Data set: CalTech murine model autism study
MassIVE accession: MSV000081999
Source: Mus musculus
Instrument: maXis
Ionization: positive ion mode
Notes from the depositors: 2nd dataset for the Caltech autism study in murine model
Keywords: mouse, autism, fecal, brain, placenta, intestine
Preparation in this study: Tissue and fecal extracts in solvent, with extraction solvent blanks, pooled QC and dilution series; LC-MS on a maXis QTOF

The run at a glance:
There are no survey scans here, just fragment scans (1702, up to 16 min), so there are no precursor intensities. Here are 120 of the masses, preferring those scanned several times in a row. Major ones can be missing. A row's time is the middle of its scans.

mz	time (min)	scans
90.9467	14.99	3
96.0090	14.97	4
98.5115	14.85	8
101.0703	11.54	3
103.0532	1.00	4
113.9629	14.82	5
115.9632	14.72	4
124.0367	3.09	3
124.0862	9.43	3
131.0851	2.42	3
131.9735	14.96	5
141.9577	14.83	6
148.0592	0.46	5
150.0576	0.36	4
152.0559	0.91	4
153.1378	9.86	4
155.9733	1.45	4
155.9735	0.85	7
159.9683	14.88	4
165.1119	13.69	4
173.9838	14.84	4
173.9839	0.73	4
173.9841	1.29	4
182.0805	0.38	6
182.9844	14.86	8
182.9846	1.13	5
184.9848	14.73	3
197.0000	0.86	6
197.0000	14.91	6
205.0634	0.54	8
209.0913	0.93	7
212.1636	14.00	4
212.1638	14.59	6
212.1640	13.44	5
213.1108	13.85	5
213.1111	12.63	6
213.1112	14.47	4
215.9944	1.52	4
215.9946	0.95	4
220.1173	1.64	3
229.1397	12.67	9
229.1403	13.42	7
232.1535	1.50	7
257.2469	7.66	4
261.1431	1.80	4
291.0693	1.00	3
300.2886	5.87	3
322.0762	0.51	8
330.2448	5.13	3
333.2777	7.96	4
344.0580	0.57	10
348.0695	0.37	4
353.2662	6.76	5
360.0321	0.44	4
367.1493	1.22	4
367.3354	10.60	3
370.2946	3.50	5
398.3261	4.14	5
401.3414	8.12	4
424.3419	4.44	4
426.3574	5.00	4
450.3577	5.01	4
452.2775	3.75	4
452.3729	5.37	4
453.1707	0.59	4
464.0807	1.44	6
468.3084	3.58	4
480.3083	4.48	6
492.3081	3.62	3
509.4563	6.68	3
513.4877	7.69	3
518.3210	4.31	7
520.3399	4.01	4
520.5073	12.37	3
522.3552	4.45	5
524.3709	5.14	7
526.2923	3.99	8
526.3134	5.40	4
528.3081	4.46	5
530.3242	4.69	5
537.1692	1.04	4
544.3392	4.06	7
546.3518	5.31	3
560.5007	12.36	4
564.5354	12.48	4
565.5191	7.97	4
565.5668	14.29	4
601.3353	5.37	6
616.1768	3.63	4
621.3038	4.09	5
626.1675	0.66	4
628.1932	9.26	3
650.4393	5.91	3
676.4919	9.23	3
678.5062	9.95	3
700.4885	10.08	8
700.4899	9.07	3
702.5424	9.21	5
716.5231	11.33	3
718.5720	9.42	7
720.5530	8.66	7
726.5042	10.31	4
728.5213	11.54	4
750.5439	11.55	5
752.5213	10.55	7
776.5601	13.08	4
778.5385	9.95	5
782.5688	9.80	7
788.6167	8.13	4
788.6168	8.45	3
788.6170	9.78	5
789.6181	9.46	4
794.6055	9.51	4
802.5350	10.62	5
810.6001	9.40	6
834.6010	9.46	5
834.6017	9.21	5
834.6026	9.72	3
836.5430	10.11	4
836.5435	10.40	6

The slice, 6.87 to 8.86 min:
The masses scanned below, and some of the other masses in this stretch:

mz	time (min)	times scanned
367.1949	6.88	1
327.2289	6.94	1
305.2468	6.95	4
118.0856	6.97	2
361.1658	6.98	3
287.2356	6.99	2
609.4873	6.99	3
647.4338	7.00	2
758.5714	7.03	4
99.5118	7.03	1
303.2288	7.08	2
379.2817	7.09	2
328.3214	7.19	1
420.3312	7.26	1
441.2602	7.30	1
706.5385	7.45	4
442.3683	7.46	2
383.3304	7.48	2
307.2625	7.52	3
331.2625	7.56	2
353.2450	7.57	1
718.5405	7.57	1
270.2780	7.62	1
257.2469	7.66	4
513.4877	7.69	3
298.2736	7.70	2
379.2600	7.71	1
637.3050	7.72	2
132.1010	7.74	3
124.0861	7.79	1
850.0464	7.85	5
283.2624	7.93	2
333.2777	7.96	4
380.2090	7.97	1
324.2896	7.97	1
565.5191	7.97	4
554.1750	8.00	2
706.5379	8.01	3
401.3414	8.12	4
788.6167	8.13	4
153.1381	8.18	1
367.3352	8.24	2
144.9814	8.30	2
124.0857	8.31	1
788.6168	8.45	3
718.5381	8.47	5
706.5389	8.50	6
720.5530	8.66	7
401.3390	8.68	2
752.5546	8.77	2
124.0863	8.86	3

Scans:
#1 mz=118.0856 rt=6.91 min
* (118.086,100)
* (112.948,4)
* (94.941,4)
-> Ion formula probably C5H12NO2+. A better scan would help confirm this.

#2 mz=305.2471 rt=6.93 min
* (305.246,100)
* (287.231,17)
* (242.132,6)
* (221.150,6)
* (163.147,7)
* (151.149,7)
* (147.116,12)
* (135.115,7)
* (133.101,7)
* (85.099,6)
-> Composition C20H33O2+; not identified further.

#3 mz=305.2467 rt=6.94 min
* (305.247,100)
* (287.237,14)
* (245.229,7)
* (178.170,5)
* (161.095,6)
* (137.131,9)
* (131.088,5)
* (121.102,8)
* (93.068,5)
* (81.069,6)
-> Composition C20H33O2+; not identified further.
Peak assignments: 305.247 = C20H33O2+ (precursor); 287.237 = C20H31O+; 161.095 = C11H13O+; 137.131 = C10H17+; 81.069 = C6H9+

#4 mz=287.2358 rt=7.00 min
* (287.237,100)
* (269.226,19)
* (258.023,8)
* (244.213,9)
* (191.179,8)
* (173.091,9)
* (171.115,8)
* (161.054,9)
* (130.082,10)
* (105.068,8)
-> Likely formula C20H30O ([M+H]+, ion C20H31O+).

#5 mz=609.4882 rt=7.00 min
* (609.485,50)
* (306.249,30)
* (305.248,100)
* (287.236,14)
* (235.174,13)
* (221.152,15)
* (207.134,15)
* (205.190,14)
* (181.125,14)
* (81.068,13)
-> Ion formula probably C40H65O4+.
Peak assignments: 609.485 = C40H65O4+ (precursor); 305.248 = C20H33O2+; 287.236 = C20H31O+; 221.152 = C14H21O2+

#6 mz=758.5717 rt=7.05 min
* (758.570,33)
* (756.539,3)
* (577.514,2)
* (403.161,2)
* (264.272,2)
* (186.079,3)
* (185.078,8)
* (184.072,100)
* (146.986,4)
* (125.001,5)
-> A weak lead: PC 34:2, C42H80NO8P, [M+H]+.
Peak assignments: 758.570 = C42H81NO8P+ (precursor); 184.072 = C5H15NO4P+

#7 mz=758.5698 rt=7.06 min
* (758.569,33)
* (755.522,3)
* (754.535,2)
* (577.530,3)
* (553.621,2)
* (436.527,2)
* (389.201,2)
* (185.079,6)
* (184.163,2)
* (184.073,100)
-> Lipid: PC 34:2 (C42H80NO8P, [M+H]+). Only the total of carbons and double bonds is known.
Peak assignments: 758.569 = C42H81NO8P+ (precursor); 184.073 = C5H15NO4P+

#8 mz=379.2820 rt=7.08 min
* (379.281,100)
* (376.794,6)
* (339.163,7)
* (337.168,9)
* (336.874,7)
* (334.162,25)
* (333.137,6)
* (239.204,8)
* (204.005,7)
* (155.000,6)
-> Composition C21H40NaO4+; not identified further. This ion alone may not settle the call.

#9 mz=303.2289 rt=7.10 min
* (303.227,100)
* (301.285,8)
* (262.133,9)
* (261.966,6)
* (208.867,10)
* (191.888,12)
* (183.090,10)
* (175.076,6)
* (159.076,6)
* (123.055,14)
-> Ion formula probably C18H32NaO2+. A better scan would help confirm this.

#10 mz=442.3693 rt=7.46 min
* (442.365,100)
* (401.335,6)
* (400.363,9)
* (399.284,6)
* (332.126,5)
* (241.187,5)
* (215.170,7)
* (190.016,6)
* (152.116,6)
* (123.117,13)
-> Low-mass fragments fit 123.117 C9H15+. No confident formula. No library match.

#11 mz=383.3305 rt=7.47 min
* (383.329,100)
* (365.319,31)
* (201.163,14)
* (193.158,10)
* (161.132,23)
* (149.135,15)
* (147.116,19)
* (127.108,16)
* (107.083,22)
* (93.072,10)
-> Composition C27H43O+; not identified further.

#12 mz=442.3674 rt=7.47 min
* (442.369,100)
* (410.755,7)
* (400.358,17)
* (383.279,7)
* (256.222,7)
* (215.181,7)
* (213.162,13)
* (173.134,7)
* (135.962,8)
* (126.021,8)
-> Ion formula probably C29H48NO2+.

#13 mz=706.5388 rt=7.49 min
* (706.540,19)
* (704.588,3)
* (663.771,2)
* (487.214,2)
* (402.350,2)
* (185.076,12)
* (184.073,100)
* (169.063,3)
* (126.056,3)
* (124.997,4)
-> PC 30:0, C38H76NO8P, [M+H]+; phosphatidylcholine by its class-specific fragments.
Peak assignments: 706.540 = C38H77NO8P+ (precursor); 184.073 = C5H15NO4P+

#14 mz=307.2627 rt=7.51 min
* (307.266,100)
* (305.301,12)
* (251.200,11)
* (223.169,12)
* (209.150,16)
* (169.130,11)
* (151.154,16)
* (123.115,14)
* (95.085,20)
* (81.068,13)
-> Precursor loses C4H8 to 251.200. Low-mass fragments fit 95.085 C7H11+. No confident formula. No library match.

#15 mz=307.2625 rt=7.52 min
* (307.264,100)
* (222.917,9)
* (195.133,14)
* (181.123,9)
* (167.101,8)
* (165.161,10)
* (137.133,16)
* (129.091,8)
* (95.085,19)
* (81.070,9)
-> Composition C20H35O2+; not identified further.

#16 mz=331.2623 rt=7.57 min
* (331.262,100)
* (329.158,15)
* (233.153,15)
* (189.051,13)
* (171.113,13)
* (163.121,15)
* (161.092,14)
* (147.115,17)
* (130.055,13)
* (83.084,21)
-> Composition C22H35O2+; not identified further. Much of the strong signal is not assigned to this ion.

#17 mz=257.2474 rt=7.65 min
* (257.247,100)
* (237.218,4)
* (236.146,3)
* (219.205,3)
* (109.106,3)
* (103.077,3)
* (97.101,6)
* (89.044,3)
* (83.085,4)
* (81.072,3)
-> Composition C16H33O2+; not identified further. Possibly formed in the source.

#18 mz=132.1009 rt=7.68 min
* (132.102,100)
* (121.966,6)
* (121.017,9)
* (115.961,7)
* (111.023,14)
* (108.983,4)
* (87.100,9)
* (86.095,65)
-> Composition C6H14NO2+; not identified further. A better scan would help confirm this.

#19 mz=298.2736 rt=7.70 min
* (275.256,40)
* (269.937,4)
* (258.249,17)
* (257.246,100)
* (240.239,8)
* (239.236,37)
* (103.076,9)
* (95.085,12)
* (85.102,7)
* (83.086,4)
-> Composition C18H36NO2+; not identified further.
Peak assignments: 257.246 = C16H33O2+; 239.236 = C16H31O+; 103.076 = C5H11O2+; 95.085 = C7H11+; 85.102 = C6H13+; 83.086 = C6H11+

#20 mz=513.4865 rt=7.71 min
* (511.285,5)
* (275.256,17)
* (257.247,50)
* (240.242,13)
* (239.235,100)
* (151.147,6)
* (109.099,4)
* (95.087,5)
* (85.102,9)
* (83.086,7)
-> Composition C32H65O4+; not identified further.
Peak assignments: 275.256 = C16H35O3+; 257.247 = C16H33O2+; 239.235 = C16H31O+; 151.147 = C11H19+; 85.102 = C6H13+; 83.086 = C6H11+

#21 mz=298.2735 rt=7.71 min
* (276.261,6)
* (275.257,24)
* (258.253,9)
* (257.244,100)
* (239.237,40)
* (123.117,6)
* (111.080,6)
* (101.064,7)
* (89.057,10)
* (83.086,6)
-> Composition C18H36NO2+; not identified further. A better scan would help confirm this. Much of the strong signal is not assigned to this ion.

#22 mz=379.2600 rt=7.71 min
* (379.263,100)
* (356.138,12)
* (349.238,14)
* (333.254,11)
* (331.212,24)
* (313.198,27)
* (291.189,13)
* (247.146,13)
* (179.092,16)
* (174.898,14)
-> Precursor loses CH2O2 to 333.254. No confident formula. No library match.

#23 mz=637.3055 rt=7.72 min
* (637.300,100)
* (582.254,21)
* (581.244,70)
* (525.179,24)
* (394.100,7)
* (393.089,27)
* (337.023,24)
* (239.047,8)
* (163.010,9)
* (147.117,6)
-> Precursor loses C4H8 to 581.244. Low-mass fragments fit 147.117 C11H15+. No confident formula. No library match.

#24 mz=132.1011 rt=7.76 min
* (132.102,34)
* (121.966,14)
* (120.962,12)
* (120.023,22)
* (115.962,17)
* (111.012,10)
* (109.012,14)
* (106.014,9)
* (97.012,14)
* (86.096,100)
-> Likely formula C6H13NO2 ([M+H]+, ion C6H14NO2+).

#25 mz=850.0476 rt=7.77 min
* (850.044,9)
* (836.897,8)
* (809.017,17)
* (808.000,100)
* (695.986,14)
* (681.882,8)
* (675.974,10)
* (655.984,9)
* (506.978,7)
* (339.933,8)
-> Precursor loses C3H6 to 808.000. No confident formula. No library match.

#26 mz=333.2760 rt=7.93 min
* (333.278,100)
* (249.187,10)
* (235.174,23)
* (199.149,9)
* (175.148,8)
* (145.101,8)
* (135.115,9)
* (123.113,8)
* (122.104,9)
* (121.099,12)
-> Ion formula probably C22H37O2+. A better scan would help confirm this.

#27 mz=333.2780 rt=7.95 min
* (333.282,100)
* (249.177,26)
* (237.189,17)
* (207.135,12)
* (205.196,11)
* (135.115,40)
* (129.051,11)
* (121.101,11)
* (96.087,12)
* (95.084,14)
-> Low-mass fragments fit 121.101 C9H13+. No confident formula. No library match.

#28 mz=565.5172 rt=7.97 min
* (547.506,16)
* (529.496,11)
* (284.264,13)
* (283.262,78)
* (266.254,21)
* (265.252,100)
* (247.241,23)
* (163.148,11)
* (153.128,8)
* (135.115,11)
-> Composition C36H69O4+; not identified further. Class: Fatty Acyls.
Peak assignments: 547.506 = C36H67O3+; 529.496 = C36H65O2+; 283.262 = C18H35O2+; 265.252 = C18H33O+; 247.241 = C18H31+; 163.148 = C12H19+; 135.115 = C10H15+

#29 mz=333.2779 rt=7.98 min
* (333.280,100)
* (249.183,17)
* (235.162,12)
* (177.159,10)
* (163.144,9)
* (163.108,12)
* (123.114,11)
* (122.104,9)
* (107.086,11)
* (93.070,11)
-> Ion formula probably C22H37O2+.

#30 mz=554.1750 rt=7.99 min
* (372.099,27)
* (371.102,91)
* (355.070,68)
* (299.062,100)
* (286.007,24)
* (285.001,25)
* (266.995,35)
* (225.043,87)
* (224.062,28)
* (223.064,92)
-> Reads as siloxane background ion. A better scan would help confirm this.

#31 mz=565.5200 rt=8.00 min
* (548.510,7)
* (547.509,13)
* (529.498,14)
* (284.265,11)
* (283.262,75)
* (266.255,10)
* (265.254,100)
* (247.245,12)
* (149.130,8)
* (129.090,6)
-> Composition C36H69O4+; not identified further. A better scan would help confirm this.

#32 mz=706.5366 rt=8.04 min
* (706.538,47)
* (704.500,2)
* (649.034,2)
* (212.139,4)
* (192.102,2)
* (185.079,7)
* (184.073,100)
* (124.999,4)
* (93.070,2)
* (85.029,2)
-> phosphatidylcholine; PC 30:0; C38H76NO8P; [M+H]+.
Peak assignments: 706.538 = C38H77NO8P+ (precursor); 184.073 = C5H15NO4P+; 124.999 = C2H6O4P+

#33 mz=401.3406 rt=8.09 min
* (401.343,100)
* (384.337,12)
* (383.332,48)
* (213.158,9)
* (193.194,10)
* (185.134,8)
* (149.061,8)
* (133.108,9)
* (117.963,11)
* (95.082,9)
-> Composition C27H45O2+; not identified further.

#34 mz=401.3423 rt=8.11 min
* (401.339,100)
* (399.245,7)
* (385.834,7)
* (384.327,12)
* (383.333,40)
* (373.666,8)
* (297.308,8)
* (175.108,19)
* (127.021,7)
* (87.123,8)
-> Ion formula probably C27H45O2+.

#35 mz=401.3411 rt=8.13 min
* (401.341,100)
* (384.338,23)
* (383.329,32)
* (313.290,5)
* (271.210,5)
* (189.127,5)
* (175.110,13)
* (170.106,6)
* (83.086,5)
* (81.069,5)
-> Composition C27H45O2+; not identified further. Class: Steroids and steroid derivatives.
Peak assignments: 401.341 = C27H45O2+ (precursor); 384.338 = C27H44O+•; 383.329 = C27H43O+; 313.290 = C23H37+; 189.127 = C13H17O+; 83.086 = C6H11+; 81.069 = C6H9+
Possible structures for C27H44O2 [M+H]+ (probability): alfacalcidol, C=C1C(=CC=C2CCCC3(C)C2CCC3C(C)CCCC(C)C)CC(O)CC1O: 34%; cholesta-5,7-dien-3beta,25-diol, CC(CCCC(C)(C)O)C1CCC2C3=CC=C4CC(O)CCC4(C)C3CCC21C: 8%; 7-Dehydrocholesterol 5,6-oxide, CC(C)CCCC(C)C1CCC2C3=CC4OC45CC(O)CCC5(C)C3CCC21C: 7%; cholesta-5,7-dien-3beta,24S-diol, CC(C)C(O)CCC(C)C1CCC2C3=CC=C4CC(O)CCC4(C)C3CCC21C: 6%; C=C1CCC(O)CC1=CC=C1CC(O)CC2(C)C1CCC2C(C)CCCC(C)C: 3%; something else: 42%

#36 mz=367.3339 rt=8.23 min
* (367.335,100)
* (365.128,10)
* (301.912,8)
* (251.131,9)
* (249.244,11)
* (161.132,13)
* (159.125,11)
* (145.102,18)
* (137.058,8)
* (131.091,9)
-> Ion formula probably C27H43+. A better scan would help confirm this.

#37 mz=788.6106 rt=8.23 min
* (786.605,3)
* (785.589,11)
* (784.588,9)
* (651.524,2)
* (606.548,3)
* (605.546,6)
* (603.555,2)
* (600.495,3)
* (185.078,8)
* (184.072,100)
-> Lipid: PC 36:1 (C44H86NO8P, [M+H]+). Sum composition; the individual chains are not resolved.
Peak assignments: 605.546 = C39H73O4+; 184.072 = C5H15NO4P+

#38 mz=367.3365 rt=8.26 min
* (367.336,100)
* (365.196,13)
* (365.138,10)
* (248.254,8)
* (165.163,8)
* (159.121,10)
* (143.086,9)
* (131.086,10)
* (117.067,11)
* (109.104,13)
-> Ion formula probably C27H43+. A better scan would help confirm this.

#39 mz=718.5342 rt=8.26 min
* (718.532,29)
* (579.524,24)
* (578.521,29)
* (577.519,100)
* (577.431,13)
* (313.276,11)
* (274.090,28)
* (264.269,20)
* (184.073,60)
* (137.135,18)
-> Composition C39H77NO8P+; not identified further. Class: Glycerophospholipids.
Peak assignments: 718.532 = C39H77NO8P+ (precursor); 577.519 = C37H69O4+; 313.276 = C22H35N+•; 264.269 = C18H34N+; 184.073 = C5H15NO4P+

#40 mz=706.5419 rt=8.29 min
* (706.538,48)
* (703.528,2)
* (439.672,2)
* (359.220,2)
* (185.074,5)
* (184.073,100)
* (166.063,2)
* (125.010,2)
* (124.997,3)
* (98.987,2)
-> Likely formula C38H76NO8P ([M+H]+, ion C38H77NO8P+). A better scan would help confirm this.
Peak assignments: 706.538 = C38H77NO8P+ (precursor); 184.073 = C5H15NO4P+

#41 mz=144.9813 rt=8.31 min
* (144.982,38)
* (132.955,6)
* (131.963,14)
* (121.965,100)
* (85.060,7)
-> Likely formula C2H6ClO3P ([M+H]+, ion C2H7ClO3P+). Much of the strong signal is not assigned to this ion.

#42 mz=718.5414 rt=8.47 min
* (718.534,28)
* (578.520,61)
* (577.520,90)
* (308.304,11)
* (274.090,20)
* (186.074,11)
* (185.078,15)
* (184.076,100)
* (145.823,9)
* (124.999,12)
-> Ion formula probably C39H77NO8P+. Class: Glycerophospholipids.
Peak assignments: 718.534 = C39H77NO8P+ (precursor); 577.520 = C37H69O4+; 184.076 = C12H10NO+; 124.999 = C2H6O4P+

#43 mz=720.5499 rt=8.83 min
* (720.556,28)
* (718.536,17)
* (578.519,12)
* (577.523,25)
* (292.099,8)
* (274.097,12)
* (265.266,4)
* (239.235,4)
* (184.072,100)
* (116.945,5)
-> Fragments are those of a phosphatidylcholine. Mass fits PC 31:0, C39H78NO8P, as [M+H]+.
Peak assignments: 720.556 = C39H79NO8P+ (precursor); 184.072 = C5H15NO4P+

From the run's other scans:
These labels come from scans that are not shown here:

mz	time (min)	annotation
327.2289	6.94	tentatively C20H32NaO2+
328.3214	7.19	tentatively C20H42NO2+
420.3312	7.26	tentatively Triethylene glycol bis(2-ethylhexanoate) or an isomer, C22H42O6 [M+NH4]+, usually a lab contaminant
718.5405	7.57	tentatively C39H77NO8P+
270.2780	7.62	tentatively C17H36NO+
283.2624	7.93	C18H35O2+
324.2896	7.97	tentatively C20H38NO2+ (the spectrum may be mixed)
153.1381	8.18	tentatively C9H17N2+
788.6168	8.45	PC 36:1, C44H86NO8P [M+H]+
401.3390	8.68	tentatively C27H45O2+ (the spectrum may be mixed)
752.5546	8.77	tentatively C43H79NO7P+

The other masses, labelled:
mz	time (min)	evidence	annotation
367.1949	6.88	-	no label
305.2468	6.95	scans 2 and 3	probably C20H33O2+
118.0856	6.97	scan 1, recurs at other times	tentatively C5H12NO2+ (perhaps background, or a peak's tail)
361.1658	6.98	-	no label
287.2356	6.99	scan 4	probably C20H30O [M+H]+
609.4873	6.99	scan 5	tentatively C40H65O4+
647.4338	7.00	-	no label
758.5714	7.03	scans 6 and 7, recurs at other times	PC 34:2, C42H80NO8P [M+H]+ (perhaps background, or a peak's tail)
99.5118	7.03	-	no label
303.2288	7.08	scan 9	tentatively C18H32NaO2+
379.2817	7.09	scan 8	probably C21H40NaO4+
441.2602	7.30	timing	probably [M+K]+ of the molecule that gives 420.3312 (tentatively Triethylene glycol bis(2-ethylhexanoate) or an isomer), usually a lab contaminant
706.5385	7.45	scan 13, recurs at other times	PC 30:0, C38H76NO8P [M+H]+ (perhaps background, or a peak's tail)
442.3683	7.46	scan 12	tentatively C29H48NO2+
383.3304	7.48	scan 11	probably C27H43O+
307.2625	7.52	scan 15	probably C20H35O2+
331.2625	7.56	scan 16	probably C22H35O2+ (the spectrum may be mixed)
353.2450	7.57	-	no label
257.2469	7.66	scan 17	probably C16H33O2+
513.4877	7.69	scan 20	C32H65O4+
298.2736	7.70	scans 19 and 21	C18H36NO2+
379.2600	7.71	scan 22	no label
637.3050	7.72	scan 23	no label
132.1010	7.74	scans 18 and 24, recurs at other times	probably C6H13NO2 [M+H]+ (perhaps background, or a peak's tail)
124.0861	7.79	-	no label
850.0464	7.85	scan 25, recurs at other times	no label (perhaps background, or a peak's tail)
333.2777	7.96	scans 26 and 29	tentatively C22H37O2+
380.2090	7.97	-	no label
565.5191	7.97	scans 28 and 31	C36H69O4+
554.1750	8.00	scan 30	probably a siloxane background ion
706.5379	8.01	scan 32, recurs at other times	PC 30:0, C38H76NO8P [M+H]+ (perhaps background, or a peak's tail)
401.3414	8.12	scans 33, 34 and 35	probably C27H45O2+
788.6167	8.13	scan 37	PC 36:1, C44H86NO8P [M+H]+
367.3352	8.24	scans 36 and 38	tentatively C27H43+
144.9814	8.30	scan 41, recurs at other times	probably C2H6ClO3P [M+H]+ (the spectrum may be mixed) (perhaps background, or a peak's tail)
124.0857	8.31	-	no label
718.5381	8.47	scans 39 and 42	C39H77NO8P+
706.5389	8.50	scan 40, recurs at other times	probably C38H76NO8P [M+H]+ (perhaps background, or a peak's tail)
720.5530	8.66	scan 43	PC 31:0, C39H78NO8P [M+H]+
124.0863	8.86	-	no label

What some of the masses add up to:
- At 7.26 min, 2 masses probably come from one molecule, tentatively Triethylene glycol bis(2-ethylhexanoate) or an isomer (C22H42O6), usually a lab contaminant: 420.3312 [M+NH4]+ and 441.2602 [M+K]+.